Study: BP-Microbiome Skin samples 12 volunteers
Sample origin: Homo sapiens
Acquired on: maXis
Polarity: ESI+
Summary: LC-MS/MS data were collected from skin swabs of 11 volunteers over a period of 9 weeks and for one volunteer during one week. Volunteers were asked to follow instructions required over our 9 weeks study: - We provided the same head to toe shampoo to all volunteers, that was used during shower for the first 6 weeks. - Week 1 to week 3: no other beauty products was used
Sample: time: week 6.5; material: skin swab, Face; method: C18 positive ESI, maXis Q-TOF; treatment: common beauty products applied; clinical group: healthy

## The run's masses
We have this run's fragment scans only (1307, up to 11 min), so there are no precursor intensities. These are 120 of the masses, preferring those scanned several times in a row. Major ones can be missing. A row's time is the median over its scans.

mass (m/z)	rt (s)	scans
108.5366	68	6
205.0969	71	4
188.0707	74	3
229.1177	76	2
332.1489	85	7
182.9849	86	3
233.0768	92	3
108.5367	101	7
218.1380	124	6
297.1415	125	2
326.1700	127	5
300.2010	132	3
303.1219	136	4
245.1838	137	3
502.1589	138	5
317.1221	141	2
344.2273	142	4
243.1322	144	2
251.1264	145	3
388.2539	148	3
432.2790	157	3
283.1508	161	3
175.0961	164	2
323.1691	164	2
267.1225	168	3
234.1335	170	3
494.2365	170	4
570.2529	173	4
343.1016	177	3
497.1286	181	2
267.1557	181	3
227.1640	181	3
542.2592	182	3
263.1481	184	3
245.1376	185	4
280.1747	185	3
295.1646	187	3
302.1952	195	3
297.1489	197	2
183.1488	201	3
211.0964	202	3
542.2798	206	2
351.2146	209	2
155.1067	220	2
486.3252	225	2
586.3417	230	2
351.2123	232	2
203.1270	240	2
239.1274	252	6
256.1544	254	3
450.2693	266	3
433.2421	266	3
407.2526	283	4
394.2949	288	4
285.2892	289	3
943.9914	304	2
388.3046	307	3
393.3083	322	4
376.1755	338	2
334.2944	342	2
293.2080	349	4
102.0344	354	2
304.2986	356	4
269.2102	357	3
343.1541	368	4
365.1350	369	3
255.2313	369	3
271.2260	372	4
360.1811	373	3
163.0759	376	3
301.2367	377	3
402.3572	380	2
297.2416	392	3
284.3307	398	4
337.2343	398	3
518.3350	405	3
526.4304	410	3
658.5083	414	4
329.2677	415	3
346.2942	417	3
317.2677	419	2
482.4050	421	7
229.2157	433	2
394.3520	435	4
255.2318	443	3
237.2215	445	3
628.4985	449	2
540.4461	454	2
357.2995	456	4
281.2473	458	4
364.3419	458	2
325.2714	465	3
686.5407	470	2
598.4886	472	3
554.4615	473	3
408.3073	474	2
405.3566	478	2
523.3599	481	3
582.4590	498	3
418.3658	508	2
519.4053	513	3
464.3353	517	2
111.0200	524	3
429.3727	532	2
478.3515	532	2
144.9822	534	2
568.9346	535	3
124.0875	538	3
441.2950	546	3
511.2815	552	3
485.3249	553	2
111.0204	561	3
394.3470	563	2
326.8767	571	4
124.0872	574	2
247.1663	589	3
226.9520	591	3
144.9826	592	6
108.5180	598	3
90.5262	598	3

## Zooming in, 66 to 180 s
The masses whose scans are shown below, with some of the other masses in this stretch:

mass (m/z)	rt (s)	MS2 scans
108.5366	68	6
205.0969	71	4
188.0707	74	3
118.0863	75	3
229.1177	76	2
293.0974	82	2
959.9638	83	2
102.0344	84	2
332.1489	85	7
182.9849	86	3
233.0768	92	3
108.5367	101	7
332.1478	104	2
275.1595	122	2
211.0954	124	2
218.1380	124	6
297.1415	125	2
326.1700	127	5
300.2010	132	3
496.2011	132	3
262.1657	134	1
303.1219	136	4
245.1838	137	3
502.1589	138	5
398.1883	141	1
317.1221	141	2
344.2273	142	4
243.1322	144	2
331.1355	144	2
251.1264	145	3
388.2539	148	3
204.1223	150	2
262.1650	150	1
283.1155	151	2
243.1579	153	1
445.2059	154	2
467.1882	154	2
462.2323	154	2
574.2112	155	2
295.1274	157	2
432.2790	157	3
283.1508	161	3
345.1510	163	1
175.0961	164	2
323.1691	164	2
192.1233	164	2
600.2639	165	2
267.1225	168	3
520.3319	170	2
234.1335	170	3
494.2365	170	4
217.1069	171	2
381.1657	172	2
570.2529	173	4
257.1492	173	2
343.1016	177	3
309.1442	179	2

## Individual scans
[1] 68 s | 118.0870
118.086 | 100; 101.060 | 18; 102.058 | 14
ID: The ion is C5H12NO2+. Confidence 0.92.
Peaks: 101.060 C5H9O2+; 118.086 C5H12NO2+ (precursor)

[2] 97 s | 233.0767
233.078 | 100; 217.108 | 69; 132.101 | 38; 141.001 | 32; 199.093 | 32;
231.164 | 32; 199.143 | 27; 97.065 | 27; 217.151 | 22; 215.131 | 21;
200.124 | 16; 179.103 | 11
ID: Tentative composition C11H14NaO4+. Another ion of the same compound would help confirm this. Some main peaks are unassigned, so the spectrum may be mixed.

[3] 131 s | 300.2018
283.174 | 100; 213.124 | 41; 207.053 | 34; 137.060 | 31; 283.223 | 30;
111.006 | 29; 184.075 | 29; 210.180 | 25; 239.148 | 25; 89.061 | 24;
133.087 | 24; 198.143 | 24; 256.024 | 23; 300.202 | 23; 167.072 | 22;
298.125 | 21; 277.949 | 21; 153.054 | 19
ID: The ion is C12H30NO7+. This scan alone may not settle the call. Some main peaks are unassigned, so the spectrum may be mixed.

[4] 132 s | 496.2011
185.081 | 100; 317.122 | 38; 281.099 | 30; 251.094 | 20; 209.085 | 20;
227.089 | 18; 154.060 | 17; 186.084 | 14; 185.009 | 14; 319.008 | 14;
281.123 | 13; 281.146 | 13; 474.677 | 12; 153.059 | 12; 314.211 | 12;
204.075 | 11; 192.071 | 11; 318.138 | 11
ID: The ion is C20H34NO13+. Confidence 0.95.
Peaks: 185.009 C7H5O6+; 185.081 C9H13O4+; 227.089 C11H15O5+; 281.123 C11H21O8+; 317.122 C14H21O8+; 318.138 C10H24NO10+

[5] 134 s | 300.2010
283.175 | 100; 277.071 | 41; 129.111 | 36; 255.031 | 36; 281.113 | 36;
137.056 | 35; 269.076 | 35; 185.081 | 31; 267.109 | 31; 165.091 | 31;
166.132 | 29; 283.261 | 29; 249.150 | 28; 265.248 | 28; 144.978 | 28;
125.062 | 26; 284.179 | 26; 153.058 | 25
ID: The ion is C12H30NO7+. This scan alone may not settle the call. Some main peaks are unassigned, so the spectrum may be mixed.

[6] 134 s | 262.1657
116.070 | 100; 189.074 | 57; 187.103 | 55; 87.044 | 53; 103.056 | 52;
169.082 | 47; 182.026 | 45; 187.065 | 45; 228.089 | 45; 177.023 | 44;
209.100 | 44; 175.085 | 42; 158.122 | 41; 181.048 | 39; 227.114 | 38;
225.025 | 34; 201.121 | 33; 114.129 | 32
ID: Small ions: 116.070 C5H10NO2+, 87.044 C4H7O2+. No confident formula. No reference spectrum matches.

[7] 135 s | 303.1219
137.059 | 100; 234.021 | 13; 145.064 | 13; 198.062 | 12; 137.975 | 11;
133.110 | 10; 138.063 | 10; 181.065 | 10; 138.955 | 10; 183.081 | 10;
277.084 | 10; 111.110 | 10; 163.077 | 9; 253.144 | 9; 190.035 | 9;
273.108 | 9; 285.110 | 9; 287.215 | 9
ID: C17H19O5+; most likely C17H18O5 as [M+H]+. No structure assigned. Confidence 0.82.
Peaks: 137.059 C8H9O2+; 145.064 C10H9O+; 181.065 C13H9O+; 183.081 C13H11O+; 285.110 C17H17O4+

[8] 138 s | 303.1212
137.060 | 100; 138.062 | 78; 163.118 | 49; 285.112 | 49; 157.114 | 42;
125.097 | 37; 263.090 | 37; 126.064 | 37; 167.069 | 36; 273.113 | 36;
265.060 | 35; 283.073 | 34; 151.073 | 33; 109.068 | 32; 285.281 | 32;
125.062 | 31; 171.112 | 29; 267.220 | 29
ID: Tentative composition C17H19O5+. This scan alone may not settle the call. Some main peaks are unassigned, so the spectrum may be mixed.

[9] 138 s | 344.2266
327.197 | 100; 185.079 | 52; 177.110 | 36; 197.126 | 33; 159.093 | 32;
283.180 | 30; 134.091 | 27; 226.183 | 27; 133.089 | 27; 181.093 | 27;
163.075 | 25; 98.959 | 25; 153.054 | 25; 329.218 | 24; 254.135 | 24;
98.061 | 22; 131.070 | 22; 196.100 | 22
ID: The ion is C14H34NO8+. This scan alone may not settle the call.

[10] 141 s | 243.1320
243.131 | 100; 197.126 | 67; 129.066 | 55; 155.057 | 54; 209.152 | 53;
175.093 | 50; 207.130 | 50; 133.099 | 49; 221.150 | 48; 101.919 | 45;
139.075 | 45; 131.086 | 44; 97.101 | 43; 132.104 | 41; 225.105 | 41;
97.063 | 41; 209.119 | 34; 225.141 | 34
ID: Precursor loses CH2O2 to 197.126. Small ions: 97.101 C7H13+. No confident formula. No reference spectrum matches.

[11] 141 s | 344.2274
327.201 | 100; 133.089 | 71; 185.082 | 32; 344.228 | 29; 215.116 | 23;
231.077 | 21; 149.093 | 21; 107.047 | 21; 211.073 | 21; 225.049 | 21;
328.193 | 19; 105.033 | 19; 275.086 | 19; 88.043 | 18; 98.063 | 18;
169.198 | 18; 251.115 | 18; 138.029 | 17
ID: The ion is C14H34NO8+. This scan alone may not settle the call. Some main peaks are unassigned, so the spectrum may be mixed.

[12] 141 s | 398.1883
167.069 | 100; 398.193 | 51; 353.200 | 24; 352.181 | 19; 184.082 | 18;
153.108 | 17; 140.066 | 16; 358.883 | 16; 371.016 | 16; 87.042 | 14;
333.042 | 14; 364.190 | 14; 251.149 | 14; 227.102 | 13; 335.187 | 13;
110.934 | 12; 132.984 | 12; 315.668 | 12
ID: Precursor loses CH2O2 to 352.181. No confident formula. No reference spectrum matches.

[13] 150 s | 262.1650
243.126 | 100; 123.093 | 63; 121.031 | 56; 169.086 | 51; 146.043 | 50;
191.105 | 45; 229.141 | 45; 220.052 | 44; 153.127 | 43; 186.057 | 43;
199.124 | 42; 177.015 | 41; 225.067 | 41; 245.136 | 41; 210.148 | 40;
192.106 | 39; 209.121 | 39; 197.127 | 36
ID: Small ions: 123.093 C7H11N2+. No confident formula. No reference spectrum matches.

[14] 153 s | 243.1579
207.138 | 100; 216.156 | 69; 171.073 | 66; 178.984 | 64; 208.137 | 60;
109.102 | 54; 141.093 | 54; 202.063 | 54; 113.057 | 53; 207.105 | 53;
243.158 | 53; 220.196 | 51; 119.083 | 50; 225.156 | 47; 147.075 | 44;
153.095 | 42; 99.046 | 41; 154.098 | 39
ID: Precursor loses 2 H2O to 207.138. Small ions: 109.102 C8H13+. No confident formula. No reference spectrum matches.

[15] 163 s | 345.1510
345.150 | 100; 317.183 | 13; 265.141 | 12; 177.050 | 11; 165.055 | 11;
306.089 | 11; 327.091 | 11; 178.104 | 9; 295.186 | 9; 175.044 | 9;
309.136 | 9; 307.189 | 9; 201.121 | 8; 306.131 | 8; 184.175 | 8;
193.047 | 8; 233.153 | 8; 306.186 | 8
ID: Tentative composition C14H26NaO8+. Another ion of the same compound would help confirm this.

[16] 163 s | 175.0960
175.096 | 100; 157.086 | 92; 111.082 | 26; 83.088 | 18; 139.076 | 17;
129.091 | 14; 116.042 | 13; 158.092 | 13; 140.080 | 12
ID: Level 2: Suberic acid | C8H14O4 | [M+H]+ | O=C(O)CCCCCCC(=O)O. Compound class: Lipids and lipid-like molecules / Fatty Acyls.
Peaks: 111.082 C7H11O+; 139.076 C8H11O2+; 157.086 C8H13O3+; 175.096 C8H15O4+ (precursor)

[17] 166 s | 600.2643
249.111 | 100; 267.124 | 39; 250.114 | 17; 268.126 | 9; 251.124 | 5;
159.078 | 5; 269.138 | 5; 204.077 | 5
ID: Level 3: C28H38O13 | [M+NH4]+ | Lyoniresinol 9'-glucoside or isomer | COc1cc(C2c3c(cc(OC)c(O)c3OC)CC(CO)C2COC2OC(CO)C(O)C(O)C2O)cc(OC)c1O Ambiguous: COc1cc(C2c3cc(OC)c(OC4OC(CO)C(O)C(O)C4O)c(OC)c3CC(CO)C2CO)cc(OC)c1O fits too. Class: Lignan glycosides.
Peaks: 249.111 C14H17O4+; 267.124 C14H19O5+

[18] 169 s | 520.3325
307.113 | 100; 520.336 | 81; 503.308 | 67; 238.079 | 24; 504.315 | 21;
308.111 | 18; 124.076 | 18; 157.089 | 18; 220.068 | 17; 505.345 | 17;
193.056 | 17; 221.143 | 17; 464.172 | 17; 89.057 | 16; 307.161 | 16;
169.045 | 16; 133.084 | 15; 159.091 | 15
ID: The ion is C22H50NO12+. This scan alone may not settle the call.

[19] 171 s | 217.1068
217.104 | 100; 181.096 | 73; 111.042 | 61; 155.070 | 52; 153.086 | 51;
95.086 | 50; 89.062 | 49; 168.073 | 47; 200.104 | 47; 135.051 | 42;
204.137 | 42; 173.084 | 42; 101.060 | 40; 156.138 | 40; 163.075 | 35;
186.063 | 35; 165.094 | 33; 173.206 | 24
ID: Precursor loses 3 H2O to 163.075. Small ions: 95.086 C7H11+. No confident formula. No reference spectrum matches.

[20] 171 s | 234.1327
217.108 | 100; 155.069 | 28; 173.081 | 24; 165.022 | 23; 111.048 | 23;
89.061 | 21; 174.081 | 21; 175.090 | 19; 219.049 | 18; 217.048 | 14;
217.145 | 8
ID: Tentatively Lactone G (AA-DEG), O=C1CCCCC(=O)OCCOCCO1 (C10H16O5, [M+NH4]+). This scan alone may not settle the call. Confidence 0.60.
Structure candidates for C10H16O5 [M+NH4]+, most likely first: Lactone G (AA-DEG), O=C1CCCCC(=O)OCCOCCO1: 0.60; 6-(2-ethenoxyethoxy)-6-oxohexanoic acid, C=COCCOC(=O)CCCCC(=O)O: 0.03; something else: 0.37
Peaks: 89.061 C4H9O2+; 155.069 C8H11O3+; 173.081 C8H13O4+; 217.108 C10H17O5+

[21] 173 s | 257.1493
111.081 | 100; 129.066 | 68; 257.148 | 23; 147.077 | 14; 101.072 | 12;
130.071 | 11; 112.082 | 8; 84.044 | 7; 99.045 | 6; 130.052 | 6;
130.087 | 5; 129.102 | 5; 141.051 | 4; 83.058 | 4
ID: C12H21N2O4+; most likely C12H20N2O4 as [M+H]+. No structure assigned. Confidence 0.96. Class: Carboxylic acids and derivatives.
Peaks: 84.044 C4H6NO+; 99.045 C5H7O2+; 101.072 C4H9N2O+; 111.081 C7H11O+; 129.066 C5H9N2O2+; 129.102 C6H13N2O+; 130.087 C6H12NO2+; 147.077 C5H11N2O3+; 257.148 C12H21N2O4+ (precursor)

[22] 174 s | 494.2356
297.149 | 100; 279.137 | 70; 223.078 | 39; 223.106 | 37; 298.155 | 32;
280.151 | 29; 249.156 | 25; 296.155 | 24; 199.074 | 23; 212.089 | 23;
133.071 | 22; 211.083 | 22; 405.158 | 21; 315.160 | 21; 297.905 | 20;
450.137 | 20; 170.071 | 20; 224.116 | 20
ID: Tentative composition C25H36NO9+. This scan alone may not settle the call. Confidence 0.79.
Peaks: 199.074 C13H11O2+; 297.149 C19H21O3+; 315.160 C19H23O4+

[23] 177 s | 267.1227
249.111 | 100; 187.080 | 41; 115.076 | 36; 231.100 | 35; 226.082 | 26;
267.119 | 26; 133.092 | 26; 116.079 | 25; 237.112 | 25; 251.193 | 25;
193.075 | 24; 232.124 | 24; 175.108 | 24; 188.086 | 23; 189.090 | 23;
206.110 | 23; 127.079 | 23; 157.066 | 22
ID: The ion is C14H19O5+. Some main peaks are unassigned, so the spectrum may be mixed.

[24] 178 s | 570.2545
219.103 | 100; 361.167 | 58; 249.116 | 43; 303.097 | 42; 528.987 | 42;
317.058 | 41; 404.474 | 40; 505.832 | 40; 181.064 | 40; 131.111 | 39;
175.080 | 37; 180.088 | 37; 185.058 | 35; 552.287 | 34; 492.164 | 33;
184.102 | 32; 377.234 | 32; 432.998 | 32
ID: Tentative composition C27H40NO12+. This scan alone may not settle the call. Confidence 0.81.
Peaks: 180.088 C6H14NO5+; 181.064 C13H9O+; 185.058 C12H9O2+; 219.103 C13H15O3+; 377.234 C22H33O5+

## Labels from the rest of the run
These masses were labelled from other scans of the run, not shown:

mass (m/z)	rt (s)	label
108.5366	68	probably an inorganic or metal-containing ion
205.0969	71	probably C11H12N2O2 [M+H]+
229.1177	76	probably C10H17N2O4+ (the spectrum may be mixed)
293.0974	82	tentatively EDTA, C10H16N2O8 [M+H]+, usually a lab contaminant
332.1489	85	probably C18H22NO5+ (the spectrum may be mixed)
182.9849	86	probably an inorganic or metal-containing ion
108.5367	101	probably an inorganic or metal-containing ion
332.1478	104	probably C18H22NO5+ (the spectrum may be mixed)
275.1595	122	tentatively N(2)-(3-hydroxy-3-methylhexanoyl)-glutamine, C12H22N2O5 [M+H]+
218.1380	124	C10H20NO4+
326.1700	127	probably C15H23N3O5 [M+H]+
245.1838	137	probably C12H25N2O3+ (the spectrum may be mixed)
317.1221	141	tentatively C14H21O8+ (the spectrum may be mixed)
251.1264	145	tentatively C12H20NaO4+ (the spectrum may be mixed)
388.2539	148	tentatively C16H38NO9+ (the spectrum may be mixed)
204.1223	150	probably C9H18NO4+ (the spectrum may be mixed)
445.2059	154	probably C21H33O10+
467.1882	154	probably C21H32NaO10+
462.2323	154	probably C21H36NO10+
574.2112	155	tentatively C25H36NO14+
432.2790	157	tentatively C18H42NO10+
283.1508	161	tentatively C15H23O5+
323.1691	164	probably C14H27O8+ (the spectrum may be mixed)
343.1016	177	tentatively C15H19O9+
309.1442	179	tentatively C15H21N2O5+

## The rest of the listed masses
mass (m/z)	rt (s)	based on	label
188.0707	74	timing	probably [M+H-NH3]+ of the molecule that gives 205.0969 (C11H12N2O2)
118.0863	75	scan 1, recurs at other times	C5H12NO2+ (perhaps background, or a peak's tail)
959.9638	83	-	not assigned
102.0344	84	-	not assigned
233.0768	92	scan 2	tentatively C11H14NaO4+ (the spectrum may be mixed)
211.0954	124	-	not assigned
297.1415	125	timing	probably [M+Na]+ of the molecule that gives 275.1595 (tentatively N(2)-(3-hydroxy-3-methylhexanoyl)-glutamine)
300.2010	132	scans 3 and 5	probably C12H30NO7+ (the spectrum may be mixed)
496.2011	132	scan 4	C20H34NO13+
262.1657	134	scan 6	not assigned
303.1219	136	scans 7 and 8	probably C17H18O5 [M+H]+
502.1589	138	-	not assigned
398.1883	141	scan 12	not assigned
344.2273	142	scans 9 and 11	probably C14H34NO8+
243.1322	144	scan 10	not assigned
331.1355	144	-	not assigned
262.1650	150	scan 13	not assigned
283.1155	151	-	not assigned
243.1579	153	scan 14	not assigned
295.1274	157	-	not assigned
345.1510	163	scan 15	tentatively C14H26NaO8+
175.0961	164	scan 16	putatively Suberic acid, C8H14O4 [M+H]+
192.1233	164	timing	probably [M+NH4]+ of the molecule that gives 175.0961 (putatively Suberic acid)
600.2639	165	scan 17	tentatively Lyoniresinol 9'-glucoside or an isomer, C28H38O13 [M+NH4]+
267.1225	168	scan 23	probably C14H19O5+ (the spectrum may be mixed)
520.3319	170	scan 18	probably C22H50NO12+
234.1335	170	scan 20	tentatively Lactone G (AA-DEG), C10H16O5 [M+NH4]+, usually a lab contaminant
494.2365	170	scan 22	tentatively C25H36NO9+
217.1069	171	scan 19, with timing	probably [M+H]+ of the molecule that gives 234.1335 (tentatively Lactone G (AA-DEG)), usually a lab contaminant
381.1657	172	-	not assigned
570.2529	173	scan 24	tentatively C27H40NO12+
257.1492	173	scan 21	probably C12H20N2O4 [M+H]+

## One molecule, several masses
- At 71 s, 2 masses probably come from one molecule, C11H12N2O2: 205.0969 [M+H]+ and 188.0707 [M+H-NH3]+.
- At 122 s, 2 masses probably come from one molecule, tentatively N(2)-(3-hydroxy-3-methylhexanoyl)-glutamine (C12H22N2O5): 275.1595 [M+H]+ and 297.1415 [M+Na]+.
- At 164 s, 2 masses probably come from one molecule, putatively Suberic acid (C8H14O4): 175.0961 [M+H]+ and 192.1233 [M+NH4]+.
- At 170 s, 2 masses probably come from one molecule, tentatively Lactone G (AA-DEG) (C10H16O5), usually a lab contaminant: 234.1335 [M+NH4]+ and 217.1069 [M+H]+.